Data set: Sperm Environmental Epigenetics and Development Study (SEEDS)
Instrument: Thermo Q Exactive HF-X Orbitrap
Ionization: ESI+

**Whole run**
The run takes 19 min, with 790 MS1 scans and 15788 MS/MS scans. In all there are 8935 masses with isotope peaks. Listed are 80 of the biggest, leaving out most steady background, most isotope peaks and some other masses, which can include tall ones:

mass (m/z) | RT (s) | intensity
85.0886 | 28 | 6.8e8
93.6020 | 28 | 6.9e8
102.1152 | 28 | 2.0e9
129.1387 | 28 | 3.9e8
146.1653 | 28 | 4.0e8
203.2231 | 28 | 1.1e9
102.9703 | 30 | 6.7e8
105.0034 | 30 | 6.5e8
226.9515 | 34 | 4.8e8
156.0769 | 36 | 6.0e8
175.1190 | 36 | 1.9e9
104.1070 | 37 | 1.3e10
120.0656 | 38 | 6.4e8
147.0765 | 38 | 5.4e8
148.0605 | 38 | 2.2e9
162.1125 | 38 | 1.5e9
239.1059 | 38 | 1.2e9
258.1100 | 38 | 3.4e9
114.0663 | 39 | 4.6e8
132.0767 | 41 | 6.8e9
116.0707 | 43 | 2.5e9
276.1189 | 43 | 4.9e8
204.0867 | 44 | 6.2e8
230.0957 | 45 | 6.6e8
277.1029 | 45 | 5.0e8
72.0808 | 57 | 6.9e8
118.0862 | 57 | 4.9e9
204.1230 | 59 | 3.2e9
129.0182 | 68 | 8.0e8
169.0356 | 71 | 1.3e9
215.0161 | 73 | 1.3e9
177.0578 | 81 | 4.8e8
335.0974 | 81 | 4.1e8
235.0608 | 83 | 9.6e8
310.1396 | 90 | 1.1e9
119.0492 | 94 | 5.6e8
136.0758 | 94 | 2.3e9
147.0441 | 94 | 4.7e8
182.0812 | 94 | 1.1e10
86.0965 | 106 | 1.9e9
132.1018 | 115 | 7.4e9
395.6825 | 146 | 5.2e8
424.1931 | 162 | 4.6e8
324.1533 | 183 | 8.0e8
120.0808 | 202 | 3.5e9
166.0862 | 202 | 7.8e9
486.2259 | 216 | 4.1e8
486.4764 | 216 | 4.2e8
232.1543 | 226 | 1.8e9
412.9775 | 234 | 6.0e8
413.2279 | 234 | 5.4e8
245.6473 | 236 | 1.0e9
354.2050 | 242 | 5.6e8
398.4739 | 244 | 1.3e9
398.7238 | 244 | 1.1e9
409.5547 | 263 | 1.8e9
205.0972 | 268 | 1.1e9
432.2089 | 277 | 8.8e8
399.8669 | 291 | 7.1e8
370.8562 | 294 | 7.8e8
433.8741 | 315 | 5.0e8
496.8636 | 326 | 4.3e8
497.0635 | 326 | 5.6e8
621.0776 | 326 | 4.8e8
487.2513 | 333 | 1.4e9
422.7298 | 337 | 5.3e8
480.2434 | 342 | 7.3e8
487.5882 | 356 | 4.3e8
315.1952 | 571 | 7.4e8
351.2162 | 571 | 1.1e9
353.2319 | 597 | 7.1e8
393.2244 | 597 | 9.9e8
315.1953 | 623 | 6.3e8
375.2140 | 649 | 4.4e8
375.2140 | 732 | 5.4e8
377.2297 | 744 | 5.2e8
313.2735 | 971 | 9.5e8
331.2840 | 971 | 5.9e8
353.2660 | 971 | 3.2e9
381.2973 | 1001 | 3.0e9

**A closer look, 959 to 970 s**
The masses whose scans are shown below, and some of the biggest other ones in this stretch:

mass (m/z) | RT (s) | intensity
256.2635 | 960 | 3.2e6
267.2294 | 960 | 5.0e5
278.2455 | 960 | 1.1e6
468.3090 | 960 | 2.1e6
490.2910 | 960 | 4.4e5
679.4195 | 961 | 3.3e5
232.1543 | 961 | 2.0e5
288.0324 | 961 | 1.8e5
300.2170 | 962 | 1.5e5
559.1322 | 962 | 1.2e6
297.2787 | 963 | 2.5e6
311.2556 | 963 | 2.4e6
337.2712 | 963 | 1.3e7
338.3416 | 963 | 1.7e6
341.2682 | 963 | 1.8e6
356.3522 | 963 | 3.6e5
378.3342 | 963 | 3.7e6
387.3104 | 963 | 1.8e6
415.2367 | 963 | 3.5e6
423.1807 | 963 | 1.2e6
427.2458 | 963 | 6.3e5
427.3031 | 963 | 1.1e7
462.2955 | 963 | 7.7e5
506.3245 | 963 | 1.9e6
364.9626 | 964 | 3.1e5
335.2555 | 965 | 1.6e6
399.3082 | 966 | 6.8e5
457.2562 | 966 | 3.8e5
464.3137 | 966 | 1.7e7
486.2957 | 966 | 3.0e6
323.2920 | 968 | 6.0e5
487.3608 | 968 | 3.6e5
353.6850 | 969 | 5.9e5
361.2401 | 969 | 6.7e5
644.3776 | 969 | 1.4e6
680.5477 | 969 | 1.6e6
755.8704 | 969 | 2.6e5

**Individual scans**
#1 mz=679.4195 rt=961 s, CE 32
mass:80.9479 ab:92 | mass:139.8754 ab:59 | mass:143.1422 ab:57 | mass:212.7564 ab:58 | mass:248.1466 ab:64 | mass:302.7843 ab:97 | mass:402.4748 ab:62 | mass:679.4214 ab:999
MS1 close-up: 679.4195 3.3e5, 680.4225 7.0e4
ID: Tentative composition C39H60NaO8+. A better scan would help confirm this.

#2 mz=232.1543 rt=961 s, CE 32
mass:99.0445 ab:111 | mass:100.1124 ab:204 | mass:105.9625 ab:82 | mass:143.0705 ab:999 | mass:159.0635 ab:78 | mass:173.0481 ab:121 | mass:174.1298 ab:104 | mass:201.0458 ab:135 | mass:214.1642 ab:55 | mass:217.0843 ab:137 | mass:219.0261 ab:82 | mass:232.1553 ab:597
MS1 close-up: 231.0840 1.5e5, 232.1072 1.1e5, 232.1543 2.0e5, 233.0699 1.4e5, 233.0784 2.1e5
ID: Tentative composition C11H22NO4+.
Fragment ions:
- m/z 99.0445 C5H7O2+
- m/z 100.1124 C6H14N+
- m/z 143.0705 C7H11O3+ (C4H11NO lost)
- m/z 232.1553 precursor

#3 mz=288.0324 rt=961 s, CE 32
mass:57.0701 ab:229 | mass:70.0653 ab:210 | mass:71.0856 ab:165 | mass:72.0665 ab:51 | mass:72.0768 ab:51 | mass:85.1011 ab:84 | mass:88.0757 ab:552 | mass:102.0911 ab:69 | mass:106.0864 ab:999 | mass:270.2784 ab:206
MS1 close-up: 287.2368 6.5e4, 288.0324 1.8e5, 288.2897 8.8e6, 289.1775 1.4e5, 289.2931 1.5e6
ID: By mass alone: 85.1011 C6H13+, 71.0856 C5H11+, 70.0653 C4H8N+, 57.0701 C4H9+. The spectrum may be mixed.

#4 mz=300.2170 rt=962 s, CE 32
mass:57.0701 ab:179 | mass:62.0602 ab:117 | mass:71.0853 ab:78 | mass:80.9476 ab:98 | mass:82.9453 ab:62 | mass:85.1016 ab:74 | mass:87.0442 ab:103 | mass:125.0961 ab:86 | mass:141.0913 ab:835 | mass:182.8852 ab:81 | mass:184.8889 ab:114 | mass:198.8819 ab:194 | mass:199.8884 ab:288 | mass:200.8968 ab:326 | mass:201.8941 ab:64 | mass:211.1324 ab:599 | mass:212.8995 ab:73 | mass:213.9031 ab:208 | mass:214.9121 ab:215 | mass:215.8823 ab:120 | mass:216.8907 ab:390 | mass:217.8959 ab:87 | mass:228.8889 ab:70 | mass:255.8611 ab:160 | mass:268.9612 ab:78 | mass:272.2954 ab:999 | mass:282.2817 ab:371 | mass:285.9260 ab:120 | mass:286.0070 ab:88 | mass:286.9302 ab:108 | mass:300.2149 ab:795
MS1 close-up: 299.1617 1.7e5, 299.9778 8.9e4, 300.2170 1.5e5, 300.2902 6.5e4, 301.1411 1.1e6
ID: By mass alone: 141.0913 C8H13O2+, 125.0961 C8H13O+, 87.0442 C4H7O2+, 85.1016 C6H13+, 71.0853 C5H11+, 62.0602 C2H8NO+, 57.0701 C4H9+. The spectrum may be mixed.

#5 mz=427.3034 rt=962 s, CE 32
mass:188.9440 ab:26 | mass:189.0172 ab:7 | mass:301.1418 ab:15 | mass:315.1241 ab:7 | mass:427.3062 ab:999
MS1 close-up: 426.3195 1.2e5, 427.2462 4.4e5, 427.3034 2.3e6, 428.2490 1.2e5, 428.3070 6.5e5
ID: Tentative composition C24H43O6+. A better scan would help confirm this.

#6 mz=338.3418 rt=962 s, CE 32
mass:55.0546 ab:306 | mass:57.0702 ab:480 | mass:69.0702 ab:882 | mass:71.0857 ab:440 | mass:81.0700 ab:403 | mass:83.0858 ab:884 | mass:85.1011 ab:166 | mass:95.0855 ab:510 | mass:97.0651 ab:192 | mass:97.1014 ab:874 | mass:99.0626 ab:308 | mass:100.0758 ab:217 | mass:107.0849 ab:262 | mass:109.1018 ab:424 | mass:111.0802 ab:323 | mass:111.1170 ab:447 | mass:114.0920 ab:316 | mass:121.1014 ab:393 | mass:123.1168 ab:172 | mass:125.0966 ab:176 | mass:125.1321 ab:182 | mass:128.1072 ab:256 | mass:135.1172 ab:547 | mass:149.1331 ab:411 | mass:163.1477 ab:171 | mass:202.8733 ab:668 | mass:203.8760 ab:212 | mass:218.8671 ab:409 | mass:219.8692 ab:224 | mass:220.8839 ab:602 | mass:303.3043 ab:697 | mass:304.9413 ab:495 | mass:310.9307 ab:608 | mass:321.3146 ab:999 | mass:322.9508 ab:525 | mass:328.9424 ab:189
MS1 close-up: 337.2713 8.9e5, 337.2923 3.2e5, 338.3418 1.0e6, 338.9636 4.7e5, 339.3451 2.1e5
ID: Probably FA 22:1 amide, C22H43NO, as [M+H]+.
Fragment ions:
- m/z 55.0546 C4H7+
- m/z 57.0702 C4H9+
- m/z 69.0702 C5H9+
- m/z 71.0857 C5H11+
- m/z 81.0700 C6H9+
- m/z 83.0858 C6H11+
- m/z 85.1011 C6H13+
- m/z 95.0855 C7H11+
- m/z 97.0651 C6H9O+
- m/z 97.1014 C7H13+
- m/z 100.0758 C5H10NO+
- m/z 107.0849 C8H11+
- m/z 109.1018 C8H13+
- m/z 111.0802 C7H11O+
- m/z 111.1170 C8H15+
- m/z 114.0920 C6H12NO+
- m/z 121.1014 C9H13+
- m/z 123.1168 C9H15+
- m/z 125.0966 C8H13O+
- m/z 125.1321 C9H17+
- m/z 128.1072 C7H14NO+
- m/z 135.1172 C10H15+
- m/z 149.1331 C11H17+
- m/z 163.1477 C12H19+
- m/z 303.3043 C22H39+ (H2O + NH3 lost)
- m/z 321.3146 C22H41O+ (NH3 lost)

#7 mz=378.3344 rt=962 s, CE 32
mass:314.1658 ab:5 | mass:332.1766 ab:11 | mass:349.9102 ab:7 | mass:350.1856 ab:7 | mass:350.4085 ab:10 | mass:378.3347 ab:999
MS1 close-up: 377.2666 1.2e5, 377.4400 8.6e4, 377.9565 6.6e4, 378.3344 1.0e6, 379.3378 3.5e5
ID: Tentative composition C22H45NNaO2+. Another ion of the same compound would help confirm this.

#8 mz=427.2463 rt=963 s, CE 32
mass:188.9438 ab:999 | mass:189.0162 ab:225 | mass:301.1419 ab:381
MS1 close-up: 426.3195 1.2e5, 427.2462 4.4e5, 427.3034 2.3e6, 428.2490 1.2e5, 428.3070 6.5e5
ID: Composition C24H36NaO5+; not identified further. A better scan would help confirm this. The spectrum may be mixed.

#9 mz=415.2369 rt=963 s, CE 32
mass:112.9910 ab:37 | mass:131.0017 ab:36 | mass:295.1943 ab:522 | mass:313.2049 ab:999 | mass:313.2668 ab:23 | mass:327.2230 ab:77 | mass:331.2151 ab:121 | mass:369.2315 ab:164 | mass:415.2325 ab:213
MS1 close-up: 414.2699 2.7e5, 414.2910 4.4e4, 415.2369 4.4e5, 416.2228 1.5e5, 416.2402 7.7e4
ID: Formula candidates: C19H35N4O4S+, score 0.15. Losses from the precursor: CH2O2 to 369.2315.

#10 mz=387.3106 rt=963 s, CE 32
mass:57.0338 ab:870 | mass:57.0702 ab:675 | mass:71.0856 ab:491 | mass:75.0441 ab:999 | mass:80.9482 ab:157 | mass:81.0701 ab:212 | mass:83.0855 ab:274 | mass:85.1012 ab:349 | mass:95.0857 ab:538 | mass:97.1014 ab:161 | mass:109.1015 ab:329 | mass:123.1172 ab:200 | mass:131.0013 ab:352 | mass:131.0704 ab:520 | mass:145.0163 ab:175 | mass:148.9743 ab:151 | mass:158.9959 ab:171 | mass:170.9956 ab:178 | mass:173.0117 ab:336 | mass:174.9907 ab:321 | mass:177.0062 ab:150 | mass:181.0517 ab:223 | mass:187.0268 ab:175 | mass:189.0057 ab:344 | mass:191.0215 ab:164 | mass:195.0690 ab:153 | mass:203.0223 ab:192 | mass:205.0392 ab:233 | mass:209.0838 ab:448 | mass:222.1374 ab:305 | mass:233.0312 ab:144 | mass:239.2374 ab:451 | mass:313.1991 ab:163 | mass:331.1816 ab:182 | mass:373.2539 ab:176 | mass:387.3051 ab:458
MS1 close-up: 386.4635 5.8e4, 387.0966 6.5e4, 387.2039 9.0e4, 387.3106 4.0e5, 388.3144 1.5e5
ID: Tentative composition C22H43O5+.
Fragment ions:
- m/z 57.0338 C3H5O+
- m/z 57.0702 C4H9+
- m/z 71.0856 C5H11+
- m/z 75.0441 C3H7O2+
- m/z 81.0701 C6H9+
- m/z 83.0855 C6H11+
- m/z 85.1012 C6H13+
- m/z 95.0857 C7H11+
- m/z 97.1014 C7H13+
- m/z 109.1015 C8H13+
- m/z 123.1172 C9H15+
- m/z 131.0704 C6H11O3+
- m/z 239.2374 C16H31O+

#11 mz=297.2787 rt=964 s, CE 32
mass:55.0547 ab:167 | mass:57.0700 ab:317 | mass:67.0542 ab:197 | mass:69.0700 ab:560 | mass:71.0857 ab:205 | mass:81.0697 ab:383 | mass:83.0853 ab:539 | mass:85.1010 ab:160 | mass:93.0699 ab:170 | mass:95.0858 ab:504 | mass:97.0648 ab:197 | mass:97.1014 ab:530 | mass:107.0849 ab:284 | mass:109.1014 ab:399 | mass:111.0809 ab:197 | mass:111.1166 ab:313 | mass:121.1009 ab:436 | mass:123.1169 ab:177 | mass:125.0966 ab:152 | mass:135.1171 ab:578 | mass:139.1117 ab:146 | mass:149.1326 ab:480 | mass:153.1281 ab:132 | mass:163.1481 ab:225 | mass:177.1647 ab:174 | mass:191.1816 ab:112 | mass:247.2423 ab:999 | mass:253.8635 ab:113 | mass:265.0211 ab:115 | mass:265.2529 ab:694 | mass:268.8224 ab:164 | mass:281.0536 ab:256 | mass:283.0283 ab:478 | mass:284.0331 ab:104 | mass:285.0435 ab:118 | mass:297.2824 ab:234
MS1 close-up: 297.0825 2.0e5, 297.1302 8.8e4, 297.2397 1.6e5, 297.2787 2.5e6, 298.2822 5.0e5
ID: Tentatively the lipid FA 18:1 methyl ester (C19H36O2, [M+H]+).
Fragment ions:
- m/z 55.0547 C4H7+
- m/z 57.0700 C4H9+
- m/z 67.0542 C5H7+
- m/z 69.0700 C5H9+
- m/z 71.0857 C5H11+
- m/z 81.0697 C6H9+
- m/z 83.0853 C6H11+
- m/z 85.1010 C6H13+
- m/z 93.0699 C7H9+
- m/z 95.0858 C7H11+
- m/z 97.0648 C6H9O+
- m/z 97.1014 C7H13+
- m/z 107.0849 C8H11+
- m/z 109.1014 C8H13+
- m/z 111.0809 C7H11O+
- m/z 111.1166 C8H15+
- m/z 121.1009 C9H13+
- m/z 123.1169 C9H15+
- m/z 125.0966 C8H13O+
- m/z 135.1171 C10H15+
- m/z 139.1117 C9H15O+
- m/z 149.1326 C11H17+
- m/z 153.1281 C10H17O+
- m/z 163.1481 C12H19+
- m/z 247.2423 C18H31+
- m/z 265.2529 C18H33O+ (CH4O lost)
- m/z 297.2824 precursor

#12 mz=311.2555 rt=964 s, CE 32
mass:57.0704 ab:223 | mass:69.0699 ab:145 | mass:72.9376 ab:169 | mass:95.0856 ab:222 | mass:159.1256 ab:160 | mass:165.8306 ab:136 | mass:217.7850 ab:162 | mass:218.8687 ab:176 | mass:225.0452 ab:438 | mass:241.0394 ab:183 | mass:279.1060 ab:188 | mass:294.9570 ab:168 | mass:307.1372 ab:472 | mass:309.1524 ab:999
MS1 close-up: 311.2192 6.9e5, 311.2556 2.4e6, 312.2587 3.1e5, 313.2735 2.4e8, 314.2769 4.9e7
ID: By mass alone: 95.0856 C7H11+, 69.0699 C5H9+, 57.0704 C4H9+.

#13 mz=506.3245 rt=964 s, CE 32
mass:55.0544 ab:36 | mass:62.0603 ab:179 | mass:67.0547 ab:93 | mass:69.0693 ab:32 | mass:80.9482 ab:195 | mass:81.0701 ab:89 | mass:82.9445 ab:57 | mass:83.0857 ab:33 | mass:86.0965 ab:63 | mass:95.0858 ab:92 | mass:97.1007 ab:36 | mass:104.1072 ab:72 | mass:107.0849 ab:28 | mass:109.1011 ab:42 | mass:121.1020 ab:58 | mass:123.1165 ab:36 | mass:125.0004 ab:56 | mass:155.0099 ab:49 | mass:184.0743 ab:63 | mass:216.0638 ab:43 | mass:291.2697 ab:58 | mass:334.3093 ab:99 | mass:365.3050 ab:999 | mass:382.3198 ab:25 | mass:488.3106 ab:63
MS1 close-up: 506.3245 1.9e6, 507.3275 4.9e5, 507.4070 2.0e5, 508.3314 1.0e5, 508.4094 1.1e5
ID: Composition C25H49NO7P+; not identified further.
Fragment ions:
- m/z 62.0603 C2H8NO+
- m/z 67.0547 C5H7+
- m/z 81.0701 C6H9+
- m/z 86.0965 C5H12N+
- m/z 95.0858 C7H11+
- m/z 104.1072 C5H14NO+
- m/z 109.1011 C8H13+
- m/z 121.1020 C9H13+
- m/z 125.0004 C2H6O4P+
- m/z 155.0099 C3H8O5P+
- m/z 184.0743 C5H15NO4P+
- m/z 216.0638 C5H15NO6P+
- m/z 365.3050 C23H41O3+

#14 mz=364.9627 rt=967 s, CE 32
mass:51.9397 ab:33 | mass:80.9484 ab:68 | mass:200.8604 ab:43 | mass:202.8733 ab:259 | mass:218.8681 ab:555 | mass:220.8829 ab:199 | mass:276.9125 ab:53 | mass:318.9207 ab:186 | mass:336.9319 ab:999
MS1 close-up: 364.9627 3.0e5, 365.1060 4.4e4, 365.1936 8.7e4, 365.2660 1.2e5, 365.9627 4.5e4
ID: Likely inorganic or metal-containing ion.

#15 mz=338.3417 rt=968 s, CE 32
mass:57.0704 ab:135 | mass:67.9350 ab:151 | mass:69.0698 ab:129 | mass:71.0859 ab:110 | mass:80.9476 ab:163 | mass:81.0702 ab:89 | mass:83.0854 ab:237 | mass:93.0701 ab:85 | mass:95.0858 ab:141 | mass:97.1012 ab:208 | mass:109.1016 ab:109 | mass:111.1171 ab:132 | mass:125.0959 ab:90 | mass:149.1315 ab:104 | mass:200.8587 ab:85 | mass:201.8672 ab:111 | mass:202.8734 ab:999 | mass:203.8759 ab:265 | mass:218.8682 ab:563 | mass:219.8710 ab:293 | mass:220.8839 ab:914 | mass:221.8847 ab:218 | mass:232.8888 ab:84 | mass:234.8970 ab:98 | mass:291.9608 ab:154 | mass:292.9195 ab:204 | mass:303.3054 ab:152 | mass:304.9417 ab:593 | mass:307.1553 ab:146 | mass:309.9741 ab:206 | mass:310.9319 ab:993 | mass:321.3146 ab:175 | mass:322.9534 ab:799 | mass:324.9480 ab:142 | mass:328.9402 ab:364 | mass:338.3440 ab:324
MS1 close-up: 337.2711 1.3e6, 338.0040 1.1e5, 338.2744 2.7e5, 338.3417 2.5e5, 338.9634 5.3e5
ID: Tentative composition C22H44NO+. Some main peaks are unassigned, so the spectrum may be mixed. The spectrum may be mixed.

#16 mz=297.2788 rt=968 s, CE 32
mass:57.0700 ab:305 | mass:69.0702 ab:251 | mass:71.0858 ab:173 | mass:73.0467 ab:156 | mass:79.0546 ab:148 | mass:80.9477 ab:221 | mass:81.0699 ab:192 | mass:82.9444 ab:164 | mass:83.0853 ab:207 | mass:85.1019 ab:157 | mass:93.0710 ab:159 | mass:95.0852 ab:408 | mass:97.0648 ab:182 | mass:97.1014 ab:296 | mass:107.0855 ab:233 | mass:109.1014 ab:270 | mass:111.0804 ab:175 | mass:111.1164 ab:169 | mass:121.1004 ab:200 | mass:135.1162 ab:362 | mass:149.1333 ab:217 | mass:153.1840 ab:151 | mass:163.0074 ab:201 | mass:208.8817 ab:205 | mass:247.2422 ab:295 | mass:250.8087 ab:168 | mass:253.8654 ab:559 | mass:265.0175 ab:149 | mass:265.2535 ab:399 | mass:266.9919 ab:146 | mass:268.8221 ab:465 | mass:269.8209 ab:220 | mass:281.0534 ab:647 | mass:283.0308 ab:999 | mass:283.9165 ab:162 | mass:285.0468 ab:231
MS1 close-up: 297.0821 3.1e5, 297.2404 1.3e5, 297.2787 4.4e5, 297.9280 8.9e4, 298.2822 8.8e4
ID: Tentative composition C19H37O2+. The spectrum may be mixed.

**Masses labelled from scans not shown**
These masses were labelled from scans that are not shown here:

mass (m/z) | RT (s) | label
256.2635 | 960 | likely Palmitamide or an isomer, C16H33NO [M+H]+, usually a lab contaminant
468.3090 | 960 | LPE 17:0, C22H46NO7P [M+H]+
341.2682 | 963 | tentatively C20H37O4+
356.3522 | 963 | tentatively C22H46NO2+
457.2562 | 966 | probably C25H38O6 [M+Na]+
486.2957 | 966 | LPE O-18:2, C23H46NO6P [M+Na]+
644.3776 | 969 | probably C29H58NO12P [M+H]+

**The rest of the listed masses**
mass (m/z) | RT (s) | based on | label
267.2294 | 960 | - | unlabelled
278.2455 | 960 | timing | probably [M+Na]+ of the molecule that gives 256.2635 (likely Palmitamide or an isomer), usually a lab contaminant
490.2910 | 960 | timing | probably [M+Na]+ of the molecule that gives 468.3090 (LPE 17:0)
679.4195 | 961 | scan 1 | tentatively C39H60NaO8+
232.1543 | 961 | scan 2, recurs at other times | tentatively C11H22NO4+ (perhaps background, or a peak's tail)
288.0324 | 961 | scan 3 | unlabelled
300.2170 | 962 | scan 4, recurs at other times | unlabelled (perhaps background, or a peak's tail)
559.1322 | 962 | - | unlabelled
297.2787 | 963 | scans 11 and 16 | tentatively FA 18:1 methyl ester, C19H36O2 [M+H]+
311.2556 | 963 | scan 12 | unlabelled
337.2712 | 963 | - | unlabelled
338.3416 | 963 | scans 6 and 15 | likely FA 22:1 amide, C22H43NO [M+H]+, usually a lab contaminant
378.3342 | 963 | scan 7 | tentatively C22H45NNaO2+
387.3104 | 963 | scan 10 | tentatively C22H43O5+
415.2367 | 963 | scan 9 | unlabelled
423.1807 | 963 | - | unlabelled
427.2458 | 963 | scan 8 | probably C24H36NaO5+ (the spectrum may be mixed)
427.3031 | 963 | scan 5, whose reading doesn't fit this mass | unlabelled
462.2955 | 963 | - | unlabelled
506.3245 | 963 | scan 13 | C25H49NO7P+
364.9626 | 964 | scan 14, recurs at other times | probably an inorganic or metal-containing ion (perhaps background, or a peak's tail)
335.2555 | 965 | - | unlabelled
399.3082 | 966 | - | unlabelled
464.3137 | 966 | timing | probably [M+H]+ of the molecule that gives 486.2957 (LPE O-18:2)
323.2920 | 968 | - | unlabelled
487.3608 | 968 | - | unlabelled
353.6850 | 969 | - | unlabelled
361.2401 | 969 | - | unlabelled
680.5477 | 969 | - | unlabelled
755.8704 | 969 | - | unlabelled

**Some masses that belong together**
- At 960 s, 2 masses probably come from one molecule, likely Palmitamide or an isomer (C16H33NO), usually a lab contaminant: 256.2635 [M+H]+ and 278.2455 [M+Na]+.
- At 960 s, 2 masses probably come from one molecule, LPE 17:0 (C22H46NO7P): 468.3090 [M+H]+ and 490.2910 [M+Na]+.
- At 966 s, 2 masses probably come from one molecule, LPE O-18:2 (C23H46NO6P): 486.2957 [M+Na]+ and 464.3137 [M+H]+.